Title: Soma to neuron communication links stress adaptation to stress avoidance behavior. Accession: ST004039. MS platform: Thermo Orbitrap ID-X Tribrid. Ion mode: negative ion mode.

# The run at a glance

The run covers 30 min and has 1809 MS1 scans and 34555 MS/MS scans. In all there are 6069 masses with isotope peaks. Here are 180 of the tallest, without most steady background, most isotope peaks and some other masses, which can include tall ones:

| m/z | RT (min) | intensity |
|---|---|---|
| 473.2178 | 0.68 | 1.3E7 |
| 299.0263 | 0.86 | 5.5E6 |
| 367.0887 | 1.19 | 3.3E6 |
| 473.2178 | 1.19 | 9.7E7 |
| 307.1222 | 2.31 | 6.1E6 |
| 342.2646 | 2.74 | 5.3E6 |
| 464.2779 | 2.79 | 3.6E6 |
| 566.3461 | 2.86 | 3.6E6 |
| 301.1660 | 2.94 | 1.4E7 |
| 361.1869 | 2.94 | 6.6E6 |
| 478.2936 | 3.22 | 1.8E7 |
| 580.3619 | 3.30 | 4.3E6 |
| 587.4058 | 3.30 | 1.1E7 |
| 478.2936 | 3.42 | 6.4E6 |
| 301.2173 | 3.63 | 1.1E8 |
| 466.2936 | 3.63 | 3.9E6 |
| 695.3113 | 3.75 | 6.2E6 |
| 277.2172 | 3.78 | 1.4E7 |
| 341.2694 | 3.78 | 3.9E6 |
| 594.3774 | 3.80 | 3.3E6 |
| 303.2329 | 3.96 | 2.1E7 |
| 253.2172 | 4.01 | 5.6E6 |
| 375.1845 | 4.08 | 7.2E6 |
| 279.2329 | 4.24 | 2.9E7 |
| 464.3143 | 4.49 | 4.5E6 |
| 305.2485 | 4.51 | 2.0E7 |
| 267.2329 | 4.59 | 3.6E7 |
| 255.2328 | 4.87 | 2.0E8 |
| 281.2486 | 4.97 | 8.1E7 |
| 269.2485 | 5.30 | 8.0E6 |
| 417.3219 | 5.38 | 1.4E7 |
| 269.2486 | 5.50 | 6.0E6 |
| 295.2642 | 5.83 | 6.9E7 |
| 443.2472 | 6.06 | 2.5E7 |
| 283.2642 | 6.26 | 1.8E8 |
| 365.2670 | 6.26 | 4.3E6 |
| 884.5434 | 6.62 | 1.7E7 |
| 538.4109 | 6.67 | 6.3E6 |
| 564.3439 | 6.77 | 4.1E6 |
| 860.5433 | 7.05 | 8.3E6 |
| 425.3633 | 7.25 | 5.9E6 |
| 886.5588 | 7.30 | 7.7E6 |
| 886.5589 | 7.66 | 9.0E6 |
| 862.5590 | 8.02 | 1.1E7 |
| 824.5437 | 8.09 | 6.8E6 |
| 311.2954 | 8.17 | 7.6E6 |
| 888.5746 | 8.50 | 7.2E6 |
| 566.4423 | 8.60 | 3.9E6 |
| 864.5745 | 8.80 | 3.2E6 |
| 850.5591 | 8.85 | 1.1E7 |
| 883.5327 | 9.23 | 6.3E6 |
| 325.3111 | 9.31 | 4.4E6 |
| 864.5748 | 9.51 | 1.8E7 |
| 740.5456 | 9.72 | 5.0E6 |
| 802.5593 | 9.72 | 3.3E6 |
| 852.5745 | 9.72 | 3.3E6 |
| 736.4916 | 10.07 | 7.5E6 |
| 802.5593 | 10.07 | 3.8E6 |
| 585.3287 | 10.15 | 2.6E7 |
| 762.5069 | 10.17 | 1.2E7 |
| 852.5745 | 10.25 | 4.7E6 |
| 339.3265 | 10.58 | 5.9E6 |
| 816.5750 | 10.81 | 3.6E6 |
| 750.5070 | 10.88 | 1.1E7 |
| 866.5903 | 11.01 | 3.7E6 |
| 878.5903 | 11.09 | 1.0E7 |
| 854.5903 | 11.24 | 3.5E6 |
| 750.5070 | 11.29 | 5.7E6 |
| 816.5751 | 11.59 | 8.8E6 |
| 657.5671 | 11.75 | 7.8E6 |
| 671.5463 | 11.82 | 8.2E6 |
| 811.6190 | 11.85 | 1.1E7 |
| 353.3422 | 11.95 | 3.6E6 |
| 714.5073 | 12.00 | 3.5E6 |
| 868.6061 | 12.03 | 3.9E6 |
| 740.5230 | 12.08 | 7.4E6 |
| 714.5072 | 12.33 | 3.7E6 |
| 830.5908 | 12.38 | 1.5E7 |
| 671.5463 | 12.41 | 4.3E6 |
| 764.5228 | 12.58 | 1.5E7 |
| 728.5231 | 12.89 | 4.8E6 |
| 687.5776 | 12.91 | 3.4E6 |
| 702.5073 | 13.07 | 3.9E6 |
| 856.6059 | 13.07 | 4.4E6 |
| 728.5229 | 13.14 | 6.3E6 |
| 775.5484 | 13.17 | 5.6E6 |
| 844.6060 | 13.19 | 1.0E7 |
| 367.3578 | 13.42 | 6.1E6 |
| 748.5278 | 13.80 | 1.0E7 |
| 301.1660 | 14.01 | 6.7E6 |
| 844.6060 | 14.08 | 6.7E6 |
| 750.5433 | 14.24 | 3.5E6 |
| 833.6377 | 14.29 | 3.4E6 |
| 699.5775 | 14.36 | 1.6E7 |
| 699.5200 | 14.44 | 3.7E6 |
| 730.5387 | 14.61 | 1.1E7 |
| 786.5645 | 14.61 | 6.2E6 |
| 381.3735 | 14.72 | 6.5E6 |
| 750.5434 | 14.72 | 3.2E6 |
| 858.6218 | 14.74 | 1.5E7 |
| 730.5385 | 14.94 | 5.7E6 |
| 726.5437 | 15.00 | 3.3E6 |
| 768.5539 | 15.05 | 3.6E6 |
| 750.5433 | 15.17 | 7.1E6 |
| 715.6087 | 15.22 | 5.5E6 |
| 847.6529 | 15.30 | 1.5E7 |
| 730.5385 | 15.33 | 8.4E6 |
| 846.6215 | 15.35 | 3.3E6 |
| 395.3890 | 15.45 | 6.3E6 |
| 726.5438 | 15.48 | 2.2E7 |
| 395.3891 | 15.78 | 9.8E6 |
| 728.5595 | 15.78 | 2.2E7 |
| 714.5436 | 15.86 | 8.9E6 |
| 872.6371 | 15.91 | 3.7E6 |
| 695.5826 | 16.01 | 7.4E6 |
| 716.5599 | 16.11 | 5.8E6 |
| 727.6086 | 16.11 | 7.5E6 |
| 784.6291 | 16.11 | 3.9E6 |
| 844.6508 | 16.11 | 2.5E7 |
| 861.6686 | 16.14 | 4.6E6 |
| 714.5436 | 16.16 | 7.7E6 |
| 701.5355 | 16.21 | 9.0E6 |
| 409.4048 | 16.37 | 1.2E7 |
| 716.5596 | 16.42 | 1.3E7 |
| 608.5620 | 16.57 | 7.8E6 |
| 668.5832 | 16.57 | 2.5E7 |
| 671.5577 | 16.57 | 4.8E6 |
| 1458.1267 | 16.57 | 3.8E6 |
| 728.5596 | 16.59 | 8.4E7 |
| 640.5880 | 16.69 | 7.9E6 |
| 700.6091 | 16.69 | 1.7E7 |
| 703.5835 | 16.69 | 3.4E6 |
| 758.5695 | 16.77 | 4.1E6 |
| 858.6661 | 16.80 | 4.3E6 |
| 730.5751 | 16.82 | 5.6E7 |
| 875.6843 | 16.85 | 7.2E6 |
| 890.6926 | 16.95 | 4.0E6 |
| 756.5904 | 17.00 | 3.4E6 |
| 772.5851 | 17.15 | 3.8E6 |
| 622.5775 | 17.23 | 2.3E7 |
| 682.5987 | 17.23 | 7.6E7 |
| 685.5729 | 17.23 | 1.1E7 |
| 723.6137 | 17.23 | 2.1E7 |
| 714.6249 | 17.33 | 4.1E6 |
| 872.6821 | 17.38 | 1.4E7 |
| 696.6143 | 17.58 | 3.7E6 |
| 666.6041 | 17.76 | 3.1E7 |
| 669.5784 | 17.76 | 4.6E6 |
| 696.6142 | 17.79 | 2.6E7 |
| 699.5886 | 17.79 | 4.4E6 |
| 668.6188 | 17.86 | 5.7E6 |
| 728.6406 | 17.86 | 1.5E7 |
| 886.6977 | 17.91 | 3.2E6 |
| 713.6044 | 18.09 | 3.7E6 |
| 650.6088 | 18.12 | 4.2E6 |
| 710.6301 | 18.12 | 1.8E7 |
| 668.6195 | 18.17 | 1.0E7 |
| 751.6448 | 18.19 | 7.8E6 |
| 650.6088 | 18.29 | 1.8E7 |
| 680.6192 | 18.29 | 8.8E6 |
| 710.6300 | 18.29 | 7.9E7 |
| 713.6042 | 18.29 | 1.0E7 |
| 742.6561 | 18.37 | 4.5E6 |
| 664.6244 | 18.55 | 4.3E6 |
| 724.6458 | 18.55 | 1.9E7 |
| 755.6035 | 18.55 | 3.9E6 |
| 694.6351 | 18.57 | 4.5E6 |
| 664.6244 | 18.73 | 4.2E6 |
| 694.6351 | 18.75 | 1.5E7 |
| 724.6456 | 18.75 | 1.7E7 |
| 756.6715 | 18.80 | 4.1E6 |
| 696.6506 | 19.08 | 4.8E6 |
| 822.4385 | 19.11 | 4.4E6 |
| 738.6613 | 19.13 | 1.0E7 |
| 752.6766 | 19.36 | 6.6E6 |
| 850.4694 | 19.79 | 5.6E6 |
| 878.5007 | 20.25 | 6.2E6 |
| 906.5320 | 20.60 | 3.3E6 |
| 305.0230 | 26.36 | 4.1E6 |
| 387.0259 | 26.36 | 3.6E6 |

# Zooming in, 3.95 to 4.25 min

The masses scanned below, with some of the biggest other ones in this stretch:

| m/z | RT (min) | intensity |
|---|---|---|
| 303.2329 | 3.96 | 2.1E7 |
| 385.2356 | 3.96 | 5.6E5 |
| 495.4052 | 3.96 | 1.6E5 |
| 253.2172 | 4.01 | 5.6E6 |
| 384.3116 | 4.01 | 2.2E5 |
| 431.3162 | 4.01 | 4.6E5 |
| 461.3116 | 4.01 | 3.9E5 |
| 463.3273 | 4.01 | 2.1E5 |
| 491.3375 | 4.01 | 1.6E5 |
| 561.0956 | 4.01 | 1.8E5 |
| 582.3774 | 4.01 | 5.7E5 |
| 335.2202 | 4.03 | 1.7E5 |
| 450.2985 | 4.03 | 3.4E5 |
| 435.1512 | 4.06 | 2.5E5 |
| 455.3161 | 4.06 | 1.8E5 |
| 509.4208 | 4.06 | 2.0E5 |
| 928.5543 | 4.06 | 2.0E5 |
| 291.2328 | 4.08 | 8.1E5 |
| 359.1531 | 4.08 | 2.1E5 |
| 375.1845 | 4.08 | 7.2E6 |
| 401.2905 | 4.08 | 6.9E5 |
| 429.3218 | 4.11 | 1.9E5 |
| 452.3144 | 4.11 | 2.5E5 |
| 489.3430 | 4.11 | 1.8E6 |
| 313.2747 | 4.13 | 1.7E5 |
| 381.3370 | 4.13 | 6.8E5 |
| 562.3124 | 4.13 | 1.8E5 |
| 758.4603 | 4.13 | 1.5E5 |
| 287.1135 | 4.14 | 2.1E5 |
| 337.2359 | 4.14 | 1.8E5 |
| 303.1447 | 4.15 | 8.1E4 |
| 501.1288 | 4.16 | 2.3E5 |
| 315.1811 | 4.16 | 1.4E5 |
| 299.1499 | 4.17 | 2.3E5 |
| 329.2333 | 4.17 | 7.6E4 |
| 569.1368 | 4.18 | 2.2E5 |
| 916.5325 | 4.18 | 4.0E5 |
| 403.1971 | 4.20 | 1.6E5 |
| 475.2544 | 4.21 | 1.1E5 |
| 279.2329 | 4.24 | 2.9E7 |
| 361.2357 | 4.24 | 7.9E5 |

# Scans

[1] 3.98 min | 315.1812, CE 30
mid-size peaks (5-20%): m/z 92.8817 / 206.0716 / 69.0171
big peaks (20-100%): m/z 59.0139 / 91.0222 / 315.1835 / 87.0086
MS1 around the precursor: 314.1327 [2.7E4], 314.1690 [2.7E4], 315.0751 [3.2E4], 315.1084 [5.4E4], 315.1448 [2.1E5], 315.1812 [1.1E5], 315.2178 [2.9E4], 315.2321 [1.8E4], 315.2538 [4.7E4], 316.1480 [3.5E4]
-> The ion is C16H27O6-. A better scan would help confirm this. The spectrum may be mixed.
Peak assignments:
315.1835: precursor
87.0086: C3H3O3-
59.0139: C2H3O2-

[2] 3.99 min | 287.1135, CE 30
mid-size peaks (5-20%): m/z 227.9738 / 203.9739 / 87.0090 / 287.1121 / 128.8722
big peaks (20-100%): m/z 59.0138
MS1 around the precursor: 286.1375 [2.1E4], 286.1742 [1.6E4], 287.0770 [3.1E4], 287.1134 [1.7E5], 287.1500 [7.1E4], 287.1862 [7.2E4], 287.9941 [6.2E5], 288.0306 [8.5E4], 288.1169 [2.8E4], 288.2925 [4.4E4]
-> Tentative composition C13H19O7-.
Peak assignments:
287.1121: precursor
87.0090: C3H3O3-
59.0138: C2H3O2-

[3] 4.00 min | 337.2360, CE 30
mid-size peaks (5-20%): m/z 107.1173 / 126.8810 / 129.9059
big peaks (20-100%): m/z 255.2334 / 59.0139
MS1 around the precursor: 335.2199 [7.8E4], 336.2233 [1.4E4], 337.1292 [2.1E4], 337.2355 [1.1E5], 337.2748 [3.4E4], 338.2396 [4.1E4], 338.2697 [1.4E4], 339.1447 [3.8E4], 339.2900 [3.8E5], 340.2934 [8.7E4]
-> Tentative composition C18H34NaO4-. Another ion of the same compound would help confirm this.
Peak assignments:
255.2334: C16H31O2- (loss of C2H3NaO2)
59.0139: C2H3O2-

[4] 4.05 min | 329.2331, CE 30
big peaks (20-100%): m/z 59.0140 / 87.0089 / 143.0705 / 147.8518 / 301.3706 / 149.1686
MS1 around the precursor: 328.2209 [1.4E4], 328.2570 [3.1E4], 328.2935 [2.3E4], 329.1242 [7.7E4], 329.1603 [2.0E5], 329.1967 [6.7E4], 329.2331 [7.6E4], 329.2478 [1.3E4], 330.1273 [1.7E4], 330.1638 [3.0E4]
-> The ion is C18H33O5-. A better scan would help confirm this. The spectrum may be mixed.
Peak assignments:
143.0705: C7H11O3-
87.0089: C3H3O3-
59.0140: C2H3O2-

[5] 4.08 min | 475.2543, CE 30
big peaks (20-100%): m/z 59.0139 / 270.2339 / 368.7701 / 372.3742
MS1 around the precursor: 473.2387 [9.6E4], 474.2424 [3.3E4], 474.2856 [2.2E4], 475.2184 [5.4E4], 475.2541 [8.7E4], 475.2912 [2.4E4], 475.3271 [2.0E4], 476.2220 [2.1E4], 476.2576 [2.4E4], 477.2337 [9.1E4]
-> Tentative composition C23H39O10-. Another ion of the same compound would help confirm this. The spectrum may be mixed.
Peak assignments:
59.0139: C2H3O2-

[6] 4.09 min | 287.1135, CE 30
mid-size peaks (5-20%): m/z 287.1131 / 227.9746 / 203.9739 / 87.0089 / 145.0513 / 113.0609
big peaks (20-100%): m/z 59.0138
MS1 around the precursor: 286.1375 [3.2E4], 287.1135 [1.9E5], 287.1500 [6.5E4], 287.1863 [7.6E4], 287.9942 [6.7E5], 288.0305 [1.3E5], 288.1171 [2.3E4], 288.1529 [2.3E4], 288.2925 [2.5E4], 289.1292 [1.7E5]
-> Tentative composition C13H19O7-.
Peak assignments:
287.1131: precursor
145.0513: C6H9O4-
113.0609: C6H9O2-
87.0089: C3H3O3-
59.0138: C2H3O2-

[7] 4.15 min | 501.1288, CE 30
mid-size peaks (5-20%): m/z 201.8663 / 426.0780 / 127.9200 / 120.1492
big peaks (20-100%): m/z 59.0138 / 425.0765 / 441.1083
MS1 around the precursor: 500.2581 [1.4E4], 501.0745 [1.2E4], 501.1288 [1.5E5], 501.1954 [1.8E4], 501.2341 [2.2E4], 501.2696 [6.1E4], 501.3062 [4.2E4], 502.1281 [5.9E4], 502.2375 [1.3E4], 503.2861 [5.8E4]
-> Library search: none. Candidate ion formulas, none certain: C19H25N4O10S-, score 0.36. Mass differences fit C2H4O2 to 441.1083. The spectrum may be mixed.

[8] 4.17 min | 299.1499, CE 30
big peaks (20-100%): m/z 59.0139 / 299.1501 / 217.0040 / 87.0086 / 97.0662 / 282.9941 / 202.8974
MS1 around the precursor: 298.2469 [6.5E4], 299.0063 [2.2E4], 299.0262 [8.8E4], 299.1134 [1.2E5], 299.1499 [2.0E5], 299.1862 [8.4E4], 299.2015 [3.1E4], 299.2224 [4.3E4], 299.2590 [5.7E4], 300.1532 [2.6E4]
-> Tentative composition C15H23O6-. A better scan would help confirm this. The spectrum may be mixed.
Peak assignments:
299.1501: precursor
97.0662: C6H9O-
87.0086: C3H3O3-
59.0139: C2H3O2-

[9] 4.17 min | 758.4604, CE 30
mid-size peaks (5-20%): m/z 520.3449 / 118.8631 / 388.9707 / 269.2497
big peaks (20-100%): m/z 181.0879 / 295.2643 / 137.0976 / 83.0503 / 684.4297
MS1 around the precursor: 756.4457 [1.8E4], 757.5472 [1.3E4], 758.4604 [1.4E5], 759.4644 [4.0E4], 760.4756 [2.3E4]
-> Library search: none. Formula: undetermined.

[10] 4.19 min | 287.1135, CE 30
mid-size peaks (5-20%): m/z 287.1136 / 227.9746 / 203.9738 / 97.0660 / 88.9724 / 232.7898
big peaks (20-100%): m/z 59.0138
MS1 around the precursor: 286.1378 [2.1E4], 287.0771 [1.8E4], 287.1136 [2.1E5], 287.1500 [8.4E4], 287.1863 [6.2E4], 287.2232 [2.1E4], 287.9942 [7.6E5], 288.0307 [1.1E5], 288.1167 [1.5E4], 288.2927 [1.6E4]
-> Tentative composition C13H19O7-.
Peak assignments:
287.1136: precursor
97.0660: C6H9O-
59.0138: C2H3O2-

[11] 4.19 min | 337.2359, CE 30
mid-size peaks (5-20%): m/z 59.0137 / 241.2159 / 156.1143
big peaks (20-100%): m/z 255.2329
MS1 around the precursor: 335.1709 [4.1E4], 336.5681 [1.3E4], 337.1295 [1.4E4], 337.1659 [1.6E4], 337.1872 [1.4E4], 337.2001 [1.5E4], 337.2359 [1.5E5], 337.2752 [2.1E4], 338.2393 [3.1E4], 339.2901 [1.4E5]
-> Tentative composition C18H34NaO4-. Another ion of the same compound would help confirm this.
Peak assignments:
255.2329: C16H31O2- (loss of C2H3NaO2)
59.0137: C2H3O2-

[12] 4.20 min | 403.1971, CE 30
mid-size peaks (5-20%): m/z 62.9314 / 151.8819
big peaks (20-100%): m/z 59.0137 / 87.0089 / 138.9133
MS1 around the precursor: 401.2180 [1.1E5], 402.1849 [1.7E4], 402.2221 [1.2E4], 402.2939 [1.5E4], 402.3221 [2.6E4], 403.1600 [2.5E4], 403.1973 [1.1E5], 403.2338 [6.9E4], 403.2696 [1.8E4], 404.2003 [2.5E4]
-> The ion is C19H31O9-. A better scan would help confirm this. The spectrum may be mixed.
Peak assignments:
87.0089: C3H3O3-
59.0137: C2H3O2-

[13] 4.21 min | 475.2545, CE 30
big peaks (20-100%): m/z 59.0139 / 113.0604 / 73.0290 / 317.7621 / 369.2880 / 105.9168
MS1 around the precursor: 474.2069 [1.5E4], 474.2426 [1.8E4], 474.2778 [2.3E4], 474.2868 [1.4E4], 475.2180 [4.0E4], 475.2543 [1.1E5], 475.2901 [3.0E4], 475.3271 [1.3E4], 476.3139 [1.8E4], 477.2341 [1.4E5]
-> Tentative composition C23H39O10-.
Peak assignments:
113.0604: C6H9O2-
73.0290: C3H5O2-
59.0139: C2H3O2-

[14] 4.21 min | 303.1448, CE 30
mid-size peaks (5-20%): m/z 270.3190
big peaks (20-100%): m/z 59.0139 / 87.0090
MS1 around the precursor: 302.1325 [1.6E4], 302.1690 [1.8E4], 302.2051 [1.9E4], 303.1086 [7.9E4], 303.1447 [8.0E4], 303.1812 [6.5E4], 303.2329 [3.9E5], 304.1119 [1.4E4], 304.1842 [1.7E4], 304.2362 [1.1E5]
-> Tentative composition C14H23O7-. The spectrum may be mixed.
Peak assignments:
87.0090: C3H3O3-
59.0139: C2H3O2-

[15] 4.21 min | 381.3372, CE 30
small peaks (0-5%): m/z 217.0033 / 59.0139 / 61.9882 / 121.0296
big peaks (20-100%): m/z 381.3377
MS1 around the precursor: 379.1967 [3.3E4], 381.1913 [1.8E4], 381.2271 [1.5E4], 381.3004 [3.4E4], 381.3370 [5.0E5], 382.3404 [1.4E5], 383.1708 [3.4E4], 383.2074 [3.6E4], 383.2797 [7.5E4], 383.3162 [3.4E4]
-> The ion is C24H45O3-. A better scan would help confirm this.

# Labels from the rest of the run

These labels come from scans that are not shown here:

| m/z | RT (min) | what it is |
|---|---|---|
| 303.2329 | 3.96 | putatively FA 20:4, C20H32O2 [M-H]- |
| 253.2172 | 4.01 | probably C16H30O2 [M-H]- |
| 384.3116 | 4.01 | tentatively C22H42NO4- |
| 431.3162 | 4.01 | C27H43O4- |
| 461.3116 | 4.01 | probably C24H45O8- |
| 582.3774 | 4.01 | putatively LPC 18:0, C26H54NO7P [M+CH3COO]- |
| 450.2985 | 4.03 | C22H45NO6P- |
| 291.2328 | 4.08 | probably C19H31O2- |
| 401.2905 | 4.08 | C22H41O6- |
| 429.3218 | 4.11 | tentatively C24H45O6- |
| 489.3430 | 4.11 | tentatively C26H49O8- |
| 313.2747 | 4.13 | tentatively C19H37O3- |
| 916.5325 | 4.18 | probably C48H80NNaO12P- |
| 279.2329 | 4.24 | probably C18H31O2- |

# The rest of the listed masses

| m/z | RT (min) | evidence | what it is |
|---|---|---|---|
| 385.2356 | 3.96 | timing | probably [M-H+CH3COONa]- of the molecule that gives 303.2329 (putatively FA 20:4) |
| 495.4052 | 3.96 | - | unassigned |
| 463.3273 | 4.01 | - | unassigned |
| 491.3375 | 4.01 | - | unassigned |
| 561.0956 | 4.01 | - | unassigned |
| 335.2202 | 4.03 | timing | probably [M-H+CH3COONa]- of the molecule that gives 253.2172 (C16H30O2) |
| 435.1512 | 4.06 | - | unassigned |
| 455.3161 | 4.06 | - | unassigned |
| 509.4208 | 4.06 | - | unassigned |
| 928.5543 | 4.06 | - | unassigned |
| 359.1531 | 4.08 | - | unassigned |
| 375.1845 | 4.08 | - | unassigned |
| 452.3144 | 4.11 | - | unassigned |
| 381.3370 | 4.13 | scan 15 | probably C24H45O3- |
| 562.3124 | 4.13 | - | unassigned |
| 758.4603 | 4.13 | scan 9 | unassigned |
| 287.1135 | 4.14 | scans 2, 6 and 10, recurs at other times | tentatively C13H19O7- (perhaps background, or a peak's tail) |
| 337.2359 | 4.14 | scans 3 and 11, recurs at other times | tentatively C18H34NaO4- (perhaps background, or a peak's tail) |
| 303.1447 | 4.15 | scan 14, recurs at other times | tentatively C14H23O7- (the spectrum may be mixed) (perhaps background, or a peak's tail) |
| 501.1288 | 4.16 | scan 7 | unassigned |
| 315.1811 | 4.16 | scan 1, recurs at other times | probably C16H27O6- (the spectrum may be mixed) (perhaps background, or a peak's tail) |
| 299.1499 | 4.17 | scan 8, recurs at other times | tentatively C15H23O6- (the spectrum may be mixed) (perhaps background, or a peak's tail) |
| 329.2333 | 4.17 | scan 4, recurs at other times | probably C18H33O5- (the spectrum may be mixed) (perhaps background, or a peak's tail) |
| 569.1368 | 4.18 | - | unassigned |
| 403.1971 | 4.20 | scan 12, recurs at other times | probably C19H31O9- (the spectrum may be mixed) (perhaps background, or a peak's tail) |
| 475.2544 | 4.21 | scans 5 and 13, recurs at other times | tentatively C23H39O10- (the spectrum may be mixed) (perhaps background, or a peak's tail) |
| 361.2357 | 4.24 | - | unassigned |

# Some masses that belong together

- At 3.96 min, 2 masses probably come from one molecule, putatively FA 20:4 (C20H32O2): 303.2329 [M-H]- and 385.2356 [M-H+CH3COONa]-.
- At 4.01 min, 2 masses probably come from one molecule, C16H30O2: 253.2172 [M-H]- and 335.2202 [M-H+CH3COONa]-.